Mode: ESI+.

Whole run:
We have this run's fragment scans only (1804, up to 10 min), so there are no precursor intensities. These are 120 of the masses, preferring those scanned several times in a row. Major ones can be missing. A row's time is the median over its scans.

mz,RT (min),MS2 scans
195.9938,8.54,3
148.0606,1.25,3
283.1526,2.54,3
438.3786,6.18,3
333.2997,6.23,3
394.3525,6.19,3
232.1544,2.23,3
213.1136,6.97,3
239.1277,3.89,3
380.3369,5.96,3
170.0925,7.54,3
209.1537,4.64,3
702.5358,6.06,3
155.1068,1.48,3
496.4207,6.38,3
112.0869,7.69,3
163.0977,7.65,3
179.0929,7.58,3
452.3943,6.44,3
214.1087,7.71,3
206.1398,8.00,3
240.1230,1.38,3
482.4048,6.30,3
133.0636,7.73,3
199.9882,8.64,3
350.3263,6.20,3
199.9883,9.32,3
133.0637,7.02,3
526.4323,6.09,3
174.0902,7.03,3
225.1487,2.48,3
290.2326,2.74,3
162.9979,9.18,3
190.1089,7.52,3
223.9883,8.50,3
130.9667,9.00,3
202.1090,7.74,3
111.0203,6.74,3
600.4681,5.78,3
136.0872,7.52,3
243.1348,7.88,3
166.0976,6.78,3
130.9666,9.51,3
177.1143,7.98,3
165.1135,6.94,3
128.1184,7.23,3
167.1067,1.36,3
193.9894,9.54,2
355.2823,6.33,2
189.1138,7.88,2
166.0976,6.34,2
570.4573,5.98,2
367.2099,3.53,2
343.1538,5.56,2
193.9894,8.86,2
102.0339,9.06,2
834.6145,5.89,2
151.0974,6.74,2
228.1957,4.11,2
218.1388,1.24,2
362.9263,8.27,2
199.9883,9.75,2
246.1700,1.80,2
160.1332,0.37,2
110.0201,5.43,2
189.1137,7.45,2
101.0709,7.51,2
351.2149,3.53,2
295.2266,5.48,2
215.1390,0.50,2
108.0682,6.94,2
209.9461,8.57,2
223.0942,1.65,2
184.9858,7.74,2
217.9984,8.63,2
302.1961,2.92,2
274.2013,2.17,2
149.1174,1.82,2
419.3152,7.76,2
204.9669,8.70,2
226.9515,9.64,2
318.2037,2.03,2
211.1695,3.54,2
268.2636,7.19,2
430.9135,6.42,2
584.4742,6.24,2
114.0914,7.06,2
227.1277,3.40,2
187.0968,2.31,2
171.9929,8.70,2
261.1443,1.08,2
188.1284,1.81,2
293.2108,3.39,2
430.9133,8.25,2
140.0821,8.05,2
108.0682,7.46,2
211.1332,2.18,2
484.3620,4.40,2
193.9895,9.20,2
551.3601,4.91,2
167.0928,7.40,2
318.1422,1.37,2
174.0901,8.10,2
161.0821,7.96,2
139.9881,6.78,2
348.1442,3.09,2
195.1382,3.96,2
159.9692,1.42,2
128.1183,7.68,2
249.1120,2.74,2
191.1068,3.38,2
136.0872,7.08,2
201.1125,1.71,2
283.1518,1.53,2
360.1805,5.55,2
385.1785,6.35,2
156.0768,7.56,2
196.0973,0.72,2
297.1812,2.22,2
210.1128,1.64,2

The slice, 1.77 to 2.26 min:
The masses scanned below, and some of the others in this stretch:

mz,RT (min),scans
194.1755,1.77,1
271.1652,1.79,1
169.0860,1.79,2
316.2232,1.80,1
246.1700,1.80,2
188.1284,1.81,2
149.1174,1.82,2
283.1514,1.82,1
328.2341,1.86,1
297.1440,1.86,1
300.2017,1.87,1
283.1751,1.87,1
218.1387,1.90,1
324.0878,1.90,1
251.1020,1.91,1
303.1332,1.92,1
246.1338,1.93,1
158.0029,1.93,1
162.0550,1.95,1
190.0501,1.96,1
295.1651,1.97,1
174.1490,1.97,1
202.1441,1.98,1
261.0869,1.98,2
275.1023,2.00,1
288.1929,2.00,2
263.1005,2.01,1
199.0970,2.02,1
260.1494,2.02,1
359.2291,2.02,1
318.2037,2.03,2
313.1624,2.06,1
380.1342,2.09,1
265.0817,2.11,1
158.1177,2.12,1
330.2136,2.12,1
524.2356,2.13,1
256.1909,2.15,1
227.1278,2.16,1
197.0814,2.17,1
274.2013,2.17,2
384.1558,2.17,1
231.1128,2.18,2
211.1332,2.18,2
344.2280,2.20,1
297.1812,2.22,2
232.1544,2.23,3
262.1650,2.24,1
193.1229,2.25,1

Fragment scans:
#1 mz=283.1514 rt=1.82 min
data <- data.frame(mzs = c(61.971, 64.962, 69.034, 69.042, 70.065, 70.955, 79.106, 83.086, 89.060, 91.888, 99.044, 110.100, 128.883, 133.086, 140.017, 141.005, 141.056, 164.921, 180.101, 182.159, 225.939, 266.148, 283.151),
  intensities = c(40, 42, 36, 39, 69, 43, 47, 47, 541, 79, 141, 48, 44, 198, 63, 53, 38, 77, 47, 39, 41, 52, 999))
Fragments with one fitting formula: 133.086 C6H13O3+, 99.044 C5H7O2+, 89.060 C4H9O2+, 83.086 C6H11+, 70.065 C4H8N+, 69.034 C4H5O+. Often a marker: 133.086 (polyethylene glycol unit), 89.060 (polyethylene glycol unit); isomers are possible. No formula scored well. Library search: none.

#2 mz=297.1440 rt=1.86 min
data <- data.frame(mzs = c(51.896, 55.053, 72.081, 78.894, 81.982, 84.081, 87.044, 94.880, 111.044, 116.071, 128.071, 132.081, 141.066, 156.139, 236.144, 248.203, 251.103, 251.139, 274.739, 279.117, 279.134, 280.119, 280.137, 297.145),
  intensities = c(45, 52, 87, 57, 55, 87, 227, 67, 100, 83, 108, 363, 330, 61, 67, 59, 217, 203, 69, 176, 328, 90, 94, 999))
Ion formula probably C14H21N2O5+.
Peak assignments:
55.053 C4H7+
72.081 C4H10N+
84.081 C5H10N+
87.044 C4H7O2+
111.044 C6H7O2+
116.071 C5H10NO2+
128.071 C6H10NO2+
132.081 C9H10N+
141.066 C6H9N2O2+
156.139 C9H18NO+
251.103 C12H15N2O4+ loss of C2H6O
251.139 C13H19N2O3+ loss of CH2O2
279.134 C14H19N2O4+ loss of H2O
280.119 C14H18NO5+ loss of NH3
297.145 C14H21N2O5+ precursor

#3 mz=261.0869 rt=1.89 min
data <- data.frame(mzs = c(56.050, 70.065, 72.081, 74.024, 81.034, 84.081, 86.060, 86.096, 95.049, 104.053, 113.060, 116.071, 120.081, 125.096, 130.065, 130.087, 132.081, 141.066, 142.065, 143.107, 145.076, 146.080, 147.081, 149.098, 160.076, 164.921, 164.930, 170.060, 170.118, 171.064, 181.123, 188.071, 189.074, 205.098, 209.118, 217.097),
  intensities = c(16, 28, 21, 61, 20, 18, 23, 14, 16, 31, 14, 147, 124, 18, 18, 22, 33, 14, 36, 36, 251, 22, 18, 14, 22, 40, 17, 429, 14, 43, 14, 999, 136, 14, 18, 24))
Tentatively O=C(O)C1Cc2c([nH]c3ccccc23)C(C(=O)O)N1 (C13H12N2O4, [M+H]+).
Peak assignments:
74.024 C2H4NO2+
120.081 C8H10N+
145.076 C9H9N2+
170.060 C11H8NO+ loss of C2H5NO3
188.071 C11H10NO2+ loss of C2H3NO2
Chance of each structure for C13H12N2O4 [M+H]+:
0.70 O=C(O)C1Cc2c([nH]c3ccccc23)C(C(=O)O)N1
0.30 none of these

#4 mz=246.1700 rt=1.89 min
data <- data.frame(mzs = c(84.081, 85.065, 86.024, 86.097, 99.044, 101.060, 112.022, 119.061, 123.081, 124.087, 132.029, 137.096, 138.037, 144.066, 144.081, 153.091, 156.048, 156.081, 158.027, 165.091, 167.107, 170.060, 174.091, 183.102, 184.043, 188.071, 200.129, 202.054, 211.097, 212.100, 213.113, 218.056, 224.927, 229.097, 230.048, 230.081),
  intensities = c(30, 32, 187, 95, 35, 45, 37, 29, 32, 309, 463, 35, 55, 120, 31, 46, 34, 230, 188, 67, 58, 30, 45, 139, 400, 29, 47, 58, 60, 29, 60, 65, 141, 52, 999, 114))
The ion is C12H24NO4+. This scan alone may not settle the call. Some main peaks are unassigned, so the spectrum may be mixed.

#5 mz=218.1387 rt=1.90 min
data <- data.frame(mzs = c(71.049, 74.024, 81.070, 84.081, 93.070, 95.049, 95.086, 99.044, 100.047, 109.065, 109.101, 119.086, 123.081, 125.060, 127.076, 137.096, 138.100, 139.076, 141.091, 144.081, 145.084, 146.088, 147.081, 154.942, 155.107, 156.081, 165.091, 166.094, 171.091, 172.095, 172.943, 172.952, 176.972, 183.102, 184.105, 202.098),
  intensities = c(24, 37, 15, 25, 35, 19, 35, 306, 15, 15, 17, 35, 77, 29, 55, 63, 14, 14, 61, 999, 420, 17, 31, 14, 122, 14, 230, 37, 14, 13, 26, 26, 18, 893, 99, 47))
C10H20NO4+; most likely C10H16O4 as [M+NH4]+. No structure assigned.
Peak assignments:
99.044 C5H7O2+
123.081 C8H11O+
127.076 C7H11O2+ loss of C3H9NO2
137.096 C9H13O+
141.091 C8H13O2+ loss of C2H7NO2
155.107 C9H15O2+ loss of CH5NO2
165.091 C10H13O2+ loss of 2 H2O + NH3
183.102 C10H15O3+ loss of H2O + NH3
Chance of each structure for C10H16O4 [M+NH4]+:
0.44 6,9-dioxo-decanoic acid, CC(=O)CCC(=O)CCCCC(=O)O
0.56 none of these

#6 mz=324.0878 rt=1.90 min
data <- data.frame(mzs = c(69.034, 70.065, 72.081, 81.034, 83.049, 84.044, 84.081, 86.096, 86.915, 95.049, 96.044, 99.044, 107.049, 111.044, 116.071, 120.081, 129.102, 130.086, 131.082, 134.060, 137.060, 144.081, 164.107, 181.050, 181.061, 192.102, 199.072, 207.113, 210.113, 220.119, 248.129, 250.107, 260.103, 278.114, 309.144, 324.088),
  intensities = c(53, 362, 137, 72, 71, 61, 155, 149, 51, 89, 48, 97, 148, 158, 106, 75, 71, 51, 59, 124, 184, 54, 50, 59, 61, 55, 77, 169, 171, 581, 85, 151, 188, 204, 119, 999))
Fragments with one fitting formula: 144.081 C10H10N+, 131.082 C5H11N2O2+, 130.086 C6H12NO2+, 129.102 C6H13N2O+, 120.081 C8H10N+, 116.071 C5H10NO2+, 111.044 C6H7O2+, 107.049 C7H7O+, 99.044 C5H7O2+, 95.049 C6H7O+, 86.096 C5H12N+, 84.081 C5H10N+, 84.044 C4H6NO+, 83.049 C5H7O+, 81.034 C5H5O+, 72.081 C4H10N+, 70.065 C4H8N+, 69.034 C4H5O+. Often a marker: 86.096 (leucine or isoleucine immonium), 84.081 (lysine or pipecolate immonium), 70.065 (proline immonium); isomers are possible. No formula scored well. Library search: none.

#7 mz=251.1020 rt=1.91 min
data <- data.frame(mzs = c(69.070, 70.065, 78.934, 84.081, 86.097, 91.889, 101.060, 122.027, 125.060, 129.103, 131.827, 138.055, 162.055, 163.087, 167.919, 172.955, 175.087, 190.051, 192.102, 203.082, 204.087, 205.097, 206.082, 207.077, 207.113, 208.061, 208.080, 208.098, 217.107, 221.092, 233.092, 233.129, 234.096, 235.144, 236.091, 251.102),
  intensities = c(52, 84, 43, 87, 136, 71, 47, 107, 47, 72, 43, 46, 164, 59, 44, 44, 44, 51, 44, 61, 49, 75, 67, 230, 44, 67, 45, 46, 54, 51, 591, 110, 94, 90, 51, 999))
Ion formula probably C12H15N2O4+.
Peak assignments:
69.070 C5H9+
70.065 C4H8N+
84.081 C5H10N+
101.060 C5H9O2+
125.060 C7H9O2+
138.055 C7H8NO2+
162.055 C9H8NO2+ loss of C3H7NO2
163.087 C9H11N2O+ loss of C3H4O3
175.087 C10H11N2O+ loss of C2H4O3
190.051 C10H8NO3+ loss of C2H7NO
192.102 C11H14NO2+ loss of CHNO2
203.082 C11H11N2O2+ loss of CH4O2
205.097 C11H13N2O2+ loss of CH2O2
206.082 C11H12NO3+ loss of CH3NO
207.077 C10H11N2O3+ loss of C2H4O
207.113 C11H15N2O2+ loss of CO2
208.061 C10H10NO4+ loss of C2H5N
208.098 C11H14NO3+ loss of HNCO
221.092 C11H13N2O3+ loss of CH2O
233.092 C12H13N2O3+ loss of H2O
251.102 C12H15N2O4+ precursor

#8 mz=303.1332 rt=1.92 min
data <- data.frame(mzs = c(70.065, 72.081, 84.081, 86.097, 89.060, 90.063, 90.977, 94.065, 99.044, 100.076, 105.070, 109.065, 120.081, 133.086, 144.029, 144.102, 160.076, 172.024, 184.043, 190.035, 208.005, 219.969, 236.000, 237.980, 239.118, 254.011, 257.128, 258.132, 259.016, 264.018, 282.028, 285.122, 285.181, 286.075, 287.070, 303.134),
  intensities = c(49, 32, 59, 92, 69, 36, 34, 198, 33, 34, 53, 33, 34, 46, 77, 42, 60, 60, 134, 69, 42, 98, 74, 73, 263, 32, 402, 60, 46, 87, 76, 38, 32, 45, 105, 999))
Neutral losses: CH2O2 to 257.128, CH2O2 + H2O to 239.118. Formula candidates: C16H19N2O4+, score 0.71. If right, neutral C16H18N2O4, [M+H]+. If C16H19N2O4+: assigned ions: 285.122 C16H17N2O3+, 257.128 C15H17N2O2+, 239.118 C15H15N2O+, 160.076 C10H10NO+, 144.102 C7H14NO2+, 144.029 C5H6NO4+, 120.081 C8H10N+, 109.065 C7H9O+, 105.070 C8H9+, 100.076 C5H10NO+, 99.044 C5H7O2+, 94.065 C6H8N+, 86.097 C5H12N+, 84.081 C5H10N+, 72.081 C4H10N+, 70.065 C4H8N+. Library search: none.

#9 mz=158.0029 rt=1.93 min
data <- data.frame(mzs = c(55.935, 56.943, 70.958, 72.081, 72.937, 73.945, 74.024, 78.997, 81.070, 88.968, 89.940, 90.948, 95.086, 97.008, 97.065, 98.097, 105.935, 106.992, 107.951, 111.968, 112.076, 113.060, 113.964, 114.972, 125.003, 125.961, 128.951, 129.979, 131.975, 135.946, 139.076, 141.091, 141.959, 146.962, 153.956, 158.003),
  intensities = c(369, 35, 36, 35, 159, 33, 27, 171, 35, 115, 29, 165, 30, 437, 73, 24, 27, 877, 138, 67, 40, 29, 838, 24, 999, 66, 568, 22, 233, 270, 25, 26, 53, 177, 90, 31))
Reads as iron adduct ion (FeC5H10O2+).

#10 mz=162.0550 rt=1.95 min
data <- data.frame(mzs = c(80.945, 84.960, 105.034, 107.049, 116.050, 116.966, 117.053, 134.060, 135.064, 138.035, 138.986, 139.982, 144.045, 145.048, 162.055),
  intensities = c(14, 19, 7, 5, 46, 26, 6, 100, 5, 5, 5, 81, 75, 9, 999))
The ion is C9H8NO2+. Possibly formed in the source.
Peak assignments:
105.034 C7H5O+ loss of C2H3NO
107.049 C7H7O+ loss of C2HNO
116.050 C8H6N+ loss of CH2O2
134.060 C8H8NO+ loss of CO
144.045 C9H6NO+ loss of H2O
162.055 C9H8NO2+ precursor

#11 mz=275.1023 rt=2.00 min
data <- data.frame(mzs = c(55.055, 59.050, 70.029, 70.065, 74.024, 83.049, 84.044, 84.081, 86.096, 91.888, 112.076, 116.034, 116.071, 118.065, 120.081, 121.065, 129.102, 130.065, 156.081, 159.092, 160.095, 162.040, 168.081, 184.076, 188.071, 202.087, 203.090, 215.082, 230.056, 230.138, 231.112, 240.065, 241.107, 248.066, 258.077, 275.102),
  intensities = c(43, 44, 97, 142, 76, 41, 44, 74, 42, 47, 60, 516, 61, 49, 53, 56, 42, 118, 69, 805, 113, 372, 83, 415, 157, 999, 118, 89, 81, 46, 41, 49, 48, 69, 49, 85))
Formula candidates: C14H15N2O4+, score 0.85. If right, neutral C14H14N2O4, [M+H]+. If C14H15N2O4+: assigned product ions: 258.077 C14H12NO4+, 240.065 C14H10NO3+, 231.112 C13H15N2O2+, 215.082 C12H11N2O2+, 202.087 C12H12NO2+, 188.071 C11H10NO2+, 184.076 C12H10NO+, 168.081 C12H10N+, 159.092 C10H11N2+, 156.081 C11H10N+, 130.065 C9H8N+, 121.065 C8H9O+, 120.081 C8H10N+, 118.065 C8H8N+, 116.071 C5H10NO2+, 116.034 C4H6NO3+, 112.076 C6H10NO+, 84.081 C5H10N+, 84.044 C4H6NO+, 83.049 C5H7O+, 74.024 C2H4NO2+, 70.065 C4H8N+, 70.029 C3H4NO+, 59.050 C3H7O+, 55.055 C4H7+. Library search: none.

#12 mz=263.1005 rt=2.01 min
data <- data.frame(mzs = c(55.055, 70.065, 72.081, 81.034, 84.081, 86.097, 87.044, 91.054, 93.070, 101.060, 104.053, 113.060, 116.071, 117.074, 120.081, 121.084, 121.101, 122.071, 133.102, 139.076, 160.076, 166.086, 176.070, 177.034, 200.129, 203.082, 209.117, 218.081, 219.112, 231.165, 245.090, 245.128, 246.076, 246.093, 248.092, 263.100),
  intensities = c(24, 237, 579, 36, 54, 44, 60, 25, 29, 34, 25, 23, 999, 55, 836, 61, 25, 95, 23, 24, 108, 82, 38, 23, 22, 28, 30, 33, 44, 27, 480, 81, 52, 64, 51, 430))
The ion is C11H16N2NaO4+. Another ion of the same compound would help confirm this.
Peak assignments:
70.065 C4H8N+
72.081 C4H10N+
84.081 C5H10N+
86.097 C5H12N+
87.044 C4H7O2+
116.071 C5H10NO2+
120.081 C8H10N+
160.076 C10H10NO+
166.086 C9H12NO2+ loss of C2H4NNaO2
245.090 C11H14N2NaO3+ loss of H2O
263.100 C11H16N2NaO4+ precursor

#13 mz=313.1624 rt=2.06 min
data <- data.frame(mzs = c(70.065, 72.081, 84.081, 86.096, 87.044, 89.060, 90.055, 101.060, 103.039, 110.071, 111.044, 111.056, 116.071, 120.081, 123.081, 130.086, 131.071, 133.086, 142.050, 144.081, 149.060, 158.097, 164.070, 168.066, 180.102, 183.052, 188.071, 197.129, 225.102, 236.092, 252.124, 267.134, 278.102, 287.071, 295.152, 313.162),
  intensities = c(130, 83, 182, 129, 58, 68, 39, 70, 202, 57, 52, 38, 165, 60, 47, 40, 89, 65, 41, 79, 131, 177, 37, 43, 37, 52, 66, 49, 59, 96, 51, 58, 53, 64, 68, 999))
Neutral losses: H2O to 295.152. Formula candidates: C12H21N6O4+, score 0.80. If right, neutral C12H20N6O4, [M+H]+. If C12H21N6O4+: assigned ions: 295.152 C12H19N6O3+, 197.129 C10H17N2O2+, 183.052 C6H7N4O3+, 168.066 C8H10NO3+, 164.070 C9H10NO2+, 142.050 C6H8NO3+, 133.086 C6H13O3+, 131.071 C6H11O3+, 130.086 C6H12NO2+, 123.081 C8H11O+, 120.081 C8H10N+, 116.071 C5H10NO2+, 111.056 C5H7N2O+, 111.044 C6H7O2+, 110.071 C5H8N3+, 103.039 C4H7O3+, 101.060 C5H9O2+, 90.055 C3H8NO2+, 89.060 C4H9O2+, 87.044 C4H7O2+, 86.096 C5H12N+, 84.081 C5H10N+, 72.081 C4H10N+, 70.065 C4H8N+. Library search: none.

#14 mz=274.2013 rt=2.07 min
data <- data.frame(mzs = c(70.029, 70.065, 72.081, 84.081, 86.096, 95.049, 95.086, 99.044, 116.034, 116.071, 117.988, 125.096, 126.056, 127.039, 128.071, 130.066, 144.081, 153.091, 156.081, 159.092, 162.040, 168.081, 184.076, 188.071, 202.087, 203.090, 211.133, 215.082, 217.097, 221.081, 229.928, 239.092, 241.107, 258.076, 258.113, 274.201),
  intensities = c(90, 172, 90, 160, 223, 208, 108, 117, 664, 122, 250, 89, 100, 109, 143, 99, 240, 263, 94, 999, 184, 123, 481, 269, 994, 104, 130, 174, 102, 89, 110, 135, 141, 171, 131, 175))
Fragments with one fitting formula: 159.092 C10H11N2+, 128.071 C6H10NO2+, 125.096 C8H13O+, 116.071 C5H10NO2+, 116.034 C4H6NO3+, 99.044 C5H7O2+, 95.086 C7H11+, 86.096 C5H12N+, 84.081 C5H10N+, 72.081 C4H10N+, 70.065 C4H8N+, 70.029 C3H4NO+. Often a marker: 159.092 (tryptophan immonium), 84.081 (lysine or pipecolate immonium), 70.065 (proline immonium); isomers are possible. No formula scored well. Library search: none.

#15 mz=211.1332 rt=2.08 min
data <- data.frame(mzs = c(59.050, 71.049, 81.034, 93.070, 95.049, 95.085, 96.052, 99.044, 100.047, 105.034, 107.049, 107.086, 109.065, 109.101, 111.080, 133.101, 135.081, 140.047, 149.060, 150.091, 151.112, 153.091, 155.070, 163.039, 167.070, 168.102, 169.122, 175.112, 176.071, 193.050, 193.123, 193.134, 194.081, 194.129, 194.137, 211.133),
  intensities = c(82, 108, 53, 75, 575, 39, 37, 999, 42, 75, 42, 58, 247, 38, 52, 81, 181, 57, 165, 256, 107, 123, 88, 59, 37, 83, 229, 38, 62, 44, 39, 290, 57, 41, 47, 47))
C12H19O3+; most likely C12H18O3 as [M+H]+. No structure assigned.
Peak assignments:
59.050 C3H7O+
71.049 C4H7O+
81.034 C5H5O+
93.070 C7H9+
95.049 C6H7O+
99.044 C5H7O2+
105.034 C7H5O+
107.049 C7H7O+
107.086 C8H11+
109.065 C7H9O+
111.080 C7H11O+
133.101 C10H13+ loss of C2H6O3
135.081 C9H11O+ loss of C3H8O2
149.060 C9H9O2+
151.112 C10H15O+ loss of C2H4O2
153.091 C9H13O2+ loss of C3H6O
155.070 C8H11O3+ loss of C4H8
169.122 C10H17O2+ loss of C2H2O
211.133 C12H19O3+ precursor

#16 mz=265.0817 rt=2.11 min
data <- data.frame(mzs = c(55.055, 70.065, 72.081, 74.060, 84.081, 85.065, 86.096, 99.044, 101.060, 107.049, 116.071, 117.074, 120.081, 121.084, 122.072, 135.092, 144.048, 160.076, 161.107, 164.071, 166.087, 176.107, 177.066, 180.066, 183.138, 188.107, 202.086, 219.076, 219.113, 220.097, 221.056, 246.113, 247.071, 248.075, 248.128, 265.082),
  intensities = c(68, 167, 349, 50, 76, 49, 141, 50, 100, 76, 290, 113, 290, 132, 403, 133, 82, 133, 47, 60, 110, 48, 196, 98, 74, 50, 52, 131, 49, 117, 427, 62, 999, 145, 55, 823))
C12H13N2O5+; most likely C12H12N2O5 as [M+H]+. No structure assigned.
Peak assignments:
55.055 C4H7+
70.065 C4H8N+
74.060 C3H8NO+
85.065 C5H9O+
99.044 C5H7O2+
101.060 C5H9O2+
107.049 C7H7O+
120.081 C8H10N+
135.092 C8H11N2+
160.076 C10H10NO+
164.071 C9H10NO2+
166.087 C9H12NO2+ loss of C3HNO3
177.066 C9H9N2O2+ loss of C3H4O3
180.066 C9H10NO3+ loss of C3H3NO2
219.076 C11H11N2O3+ loss of CH2O2
221.056 C10H9N2O4+ loss of C2H4O
247.071 C12H11N2O4+ loss of H2O
265.082 C12H13N2O5+ precursor
Chance of each structure for C12H12N2O5 [M+H]+:
0.34 temodox, Cc1c(C(=O)OCCO)[n+]([O-])c2ccccc2[n+]1[O-]
0.03 CC(O)n1cc(C(=O)O)c(=O)c2ccc(CO)nc21 (in silico)
0.63 none of these

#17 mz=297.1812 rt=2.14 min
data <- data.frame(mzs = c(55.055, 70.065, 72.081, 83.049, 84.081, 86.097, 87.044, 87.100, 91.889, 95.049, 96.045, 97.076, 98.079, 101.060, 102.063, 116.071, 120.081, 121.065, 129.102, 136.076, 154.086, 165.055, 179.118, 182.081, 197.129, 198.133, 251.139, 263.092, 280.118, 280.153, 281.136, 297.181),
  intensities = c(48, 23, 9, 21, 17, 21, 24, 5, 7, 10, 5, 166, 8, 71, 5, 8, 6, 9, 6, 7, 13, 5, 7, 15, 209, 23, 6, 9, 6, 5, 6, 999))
Ion formula probably C15H25N2O4+.
Peak assignments:
55.055 C4H7+
70.065 C4H8N+
72.081 C4H10N+
83.049 C5H7O+
84.081 C5H10N+
86.097 C5H12N+
87.044 C4H7O2+
95.049 C6H7O+
97.076 C5H9N2+
101.060 C5H9O2+
121.065 C8H9O+
154.086 C8H12NO2+
182.081 C9H12NO3+
197.129 C10H17N2O2+
297.181 C15H25N2O4+ precursor

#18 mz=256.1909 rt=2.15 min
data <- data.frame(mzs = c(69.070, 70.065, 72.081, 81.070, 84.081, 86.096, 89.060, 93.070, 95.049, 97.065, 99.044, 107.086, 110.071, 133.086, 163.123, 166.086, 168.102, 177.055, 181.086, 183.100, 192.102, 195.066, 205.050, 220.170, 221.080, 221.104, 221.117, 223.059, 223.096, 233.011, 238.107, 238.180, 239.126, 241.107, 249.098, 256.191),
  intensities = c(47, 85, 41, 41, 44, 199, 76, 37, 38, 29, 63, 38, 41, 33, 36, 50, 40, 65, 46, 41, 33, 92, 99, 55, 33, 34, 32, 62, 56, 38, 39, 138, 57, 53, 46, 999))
The ion is C14H26NO3+.
Peak assignments:
69.070 C5H9+
70.065 C4H8N+
72.081 C4H10N+
81.070 C6H9+
84.081 C5H10N+
86.096 C5H12N+
93.070 C7H9+
95.049 C6H7O+
97.065 C6H9O+
99.044 C5H7O2+
107.086 C8H11+
168.102 C9H14NO2+ loss of C5H12O
220.170 C14H22NO+ loss of 2 H2O
238.180 C14H24NO2+ loss of H2O
256.191 C14H26NO3+ precursor

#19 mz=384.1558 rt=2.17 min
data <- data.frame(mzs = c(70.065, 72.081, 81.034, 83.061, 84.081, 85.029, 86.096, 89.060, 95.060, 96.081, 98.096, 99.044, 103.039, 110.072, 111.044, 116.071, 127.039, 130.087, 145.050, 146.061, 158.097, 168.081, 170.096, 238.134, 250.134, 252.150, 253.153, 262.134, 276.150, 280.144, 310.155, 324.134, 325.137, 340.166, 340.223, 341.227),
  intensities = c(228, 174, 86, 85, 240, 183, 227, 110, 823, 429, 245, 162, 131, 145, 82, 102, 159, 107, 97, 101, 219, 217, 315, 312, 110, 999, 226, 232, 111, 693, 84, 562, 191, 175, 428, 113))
Neutral losses: CO2 to 340.166, C2H4O2 to 324.134. Formula candidates: C20H22N3O5+, score 0.71. If right, neutral C20H21N3O5, [M+H]+. If C20H22N3O5+: assigned ions: 340.166 C19H22N3O3+, 324.134 C18H18N3O3+, 310.155 C18H20N3O2+, 280.144 C17H18N3O+, 276.150 C18H18N3+, 262.134 C17H16N3+, 252.150 C16H18N3+, 250.134 C16H16N3+, 238.134 C15H16N3+, 170.096 C12H12N+, 168.081 C12H10N+, 158.097 C11H12N+, 146.061 C9H8NO+, 145.050 C6H9O4+, 130.087 C6H12NO2+, 127.039 C6H7O3+, 116.071 C5H10NO2+, 111.044 C6H7O2+, 110.072 C5H8N3+, 103.039 C4H7O3+, 99.044 C5H7O2+, 98.096 C6H12N+, 96.081 C6H10N+, 95.060 C5H7N2+, 86.096 C5H12N+, 85.029 C4H5O2+, 84.081 C5H10N+, 83.061 C4H7N2+, 81.034 C5H5O+, 72.081 C4H10N+, 70.065 C4H8N+. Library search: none.

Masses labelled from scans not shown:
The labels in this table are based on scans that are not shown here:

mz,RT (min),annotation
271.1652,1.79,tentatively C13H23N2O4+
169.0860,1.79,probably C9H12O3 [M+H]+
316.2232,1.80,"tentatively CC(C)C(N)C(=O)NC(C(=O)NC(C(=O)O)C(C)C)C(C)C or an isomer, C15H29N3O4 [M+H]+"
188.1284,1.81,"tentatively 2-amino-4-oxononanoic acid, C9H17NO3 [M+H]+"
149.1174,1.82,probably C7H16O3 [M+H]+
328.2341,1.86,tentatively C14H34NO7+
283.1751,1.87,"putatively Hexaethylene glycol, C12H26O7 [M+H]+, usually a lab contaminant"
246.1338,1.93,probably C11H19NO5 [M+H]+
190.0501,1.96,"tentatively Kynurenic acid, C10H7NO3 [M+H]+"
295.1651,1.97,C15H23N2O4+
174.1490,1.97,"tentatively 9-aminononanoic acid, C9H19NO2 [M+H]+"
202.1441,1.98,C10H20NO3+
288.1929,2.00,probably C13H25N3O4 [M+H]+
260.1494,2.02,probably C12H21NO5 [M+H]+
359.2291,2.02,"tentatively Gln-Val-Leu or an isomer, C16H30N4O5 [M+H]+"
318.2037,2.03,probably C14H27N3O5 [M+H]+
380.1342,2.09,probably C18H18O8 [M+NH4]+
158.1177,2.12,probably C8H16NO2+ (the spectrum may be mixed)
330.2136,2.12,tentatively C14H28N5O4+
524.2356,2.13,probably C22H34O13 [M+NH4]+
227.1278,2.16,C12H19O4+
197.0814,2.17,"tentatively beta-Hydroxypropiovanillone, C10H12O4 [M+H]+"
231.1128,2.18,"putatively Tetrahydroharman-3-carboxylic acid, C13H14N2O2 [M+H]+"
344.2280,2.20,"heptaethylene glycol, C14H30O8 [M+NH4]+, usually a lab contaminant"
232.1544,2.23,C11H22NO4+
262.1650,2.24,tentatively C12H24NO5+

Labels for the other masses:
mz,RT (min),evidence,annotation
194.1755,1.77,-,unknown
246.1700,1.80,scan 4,probably C12H24NO4+ (the spectrum may be mixed)
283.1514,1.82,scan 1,unknown
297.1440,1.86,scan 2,tentatively C14H21N2O5+
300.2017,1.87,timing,"probably [M+NH4]+ of the molecule that gives 283.1751 (putatively Hexaethylene glycol), usually a lab contaminant"
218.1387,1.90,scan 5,probably C10H16O4 [M+NH4]+
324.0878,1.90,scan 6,unknown
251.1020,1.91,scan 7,tentatively C12H15N2O4+
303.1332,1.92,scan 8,unknown
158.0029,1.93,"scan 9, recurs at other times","probably an iron adduct ion (perhaps background, or a peak's tail)"
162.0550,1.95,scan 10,C9H8NO2+
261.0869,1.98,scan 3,"tentatively O=C(O)C1Cc2c([nH]c3ccccc23)C(C(=O)O)N1, C13H12N2O4 [M+H]+"
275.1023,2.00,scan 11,unknown
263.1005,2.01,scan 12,probably C11H16N2NaO4+
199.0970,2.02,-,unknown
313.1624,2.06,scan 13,unknown
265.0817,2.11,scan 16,probably C12H12N2O5 [M+H]+
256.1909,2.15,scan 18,C14H26NO3+
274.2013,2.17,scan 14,unknown
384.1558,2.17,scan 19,unknown
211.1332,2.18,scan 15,probably C12H18O3 [M+H]+
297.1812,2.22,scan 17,tentatively C15H25N2O4+
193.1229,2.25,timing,probably [M+H-H2O]+ of the molecule that gives 211.1332 (C12H18O3)

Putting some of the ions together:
- At 1.87 min, 2 masses probably come from one molecule, putatively Hexaethylene glycol (C12H26O7), usually a lab contaminant: 283.1751 [M+H]+ and 300.2017 [M+NH4]+.
- At 2.18 min, 2 masses probably come from one molecule, C12H18O3: 211.1332 [M+H]+ and 193.1229 [M+H-H2O]+.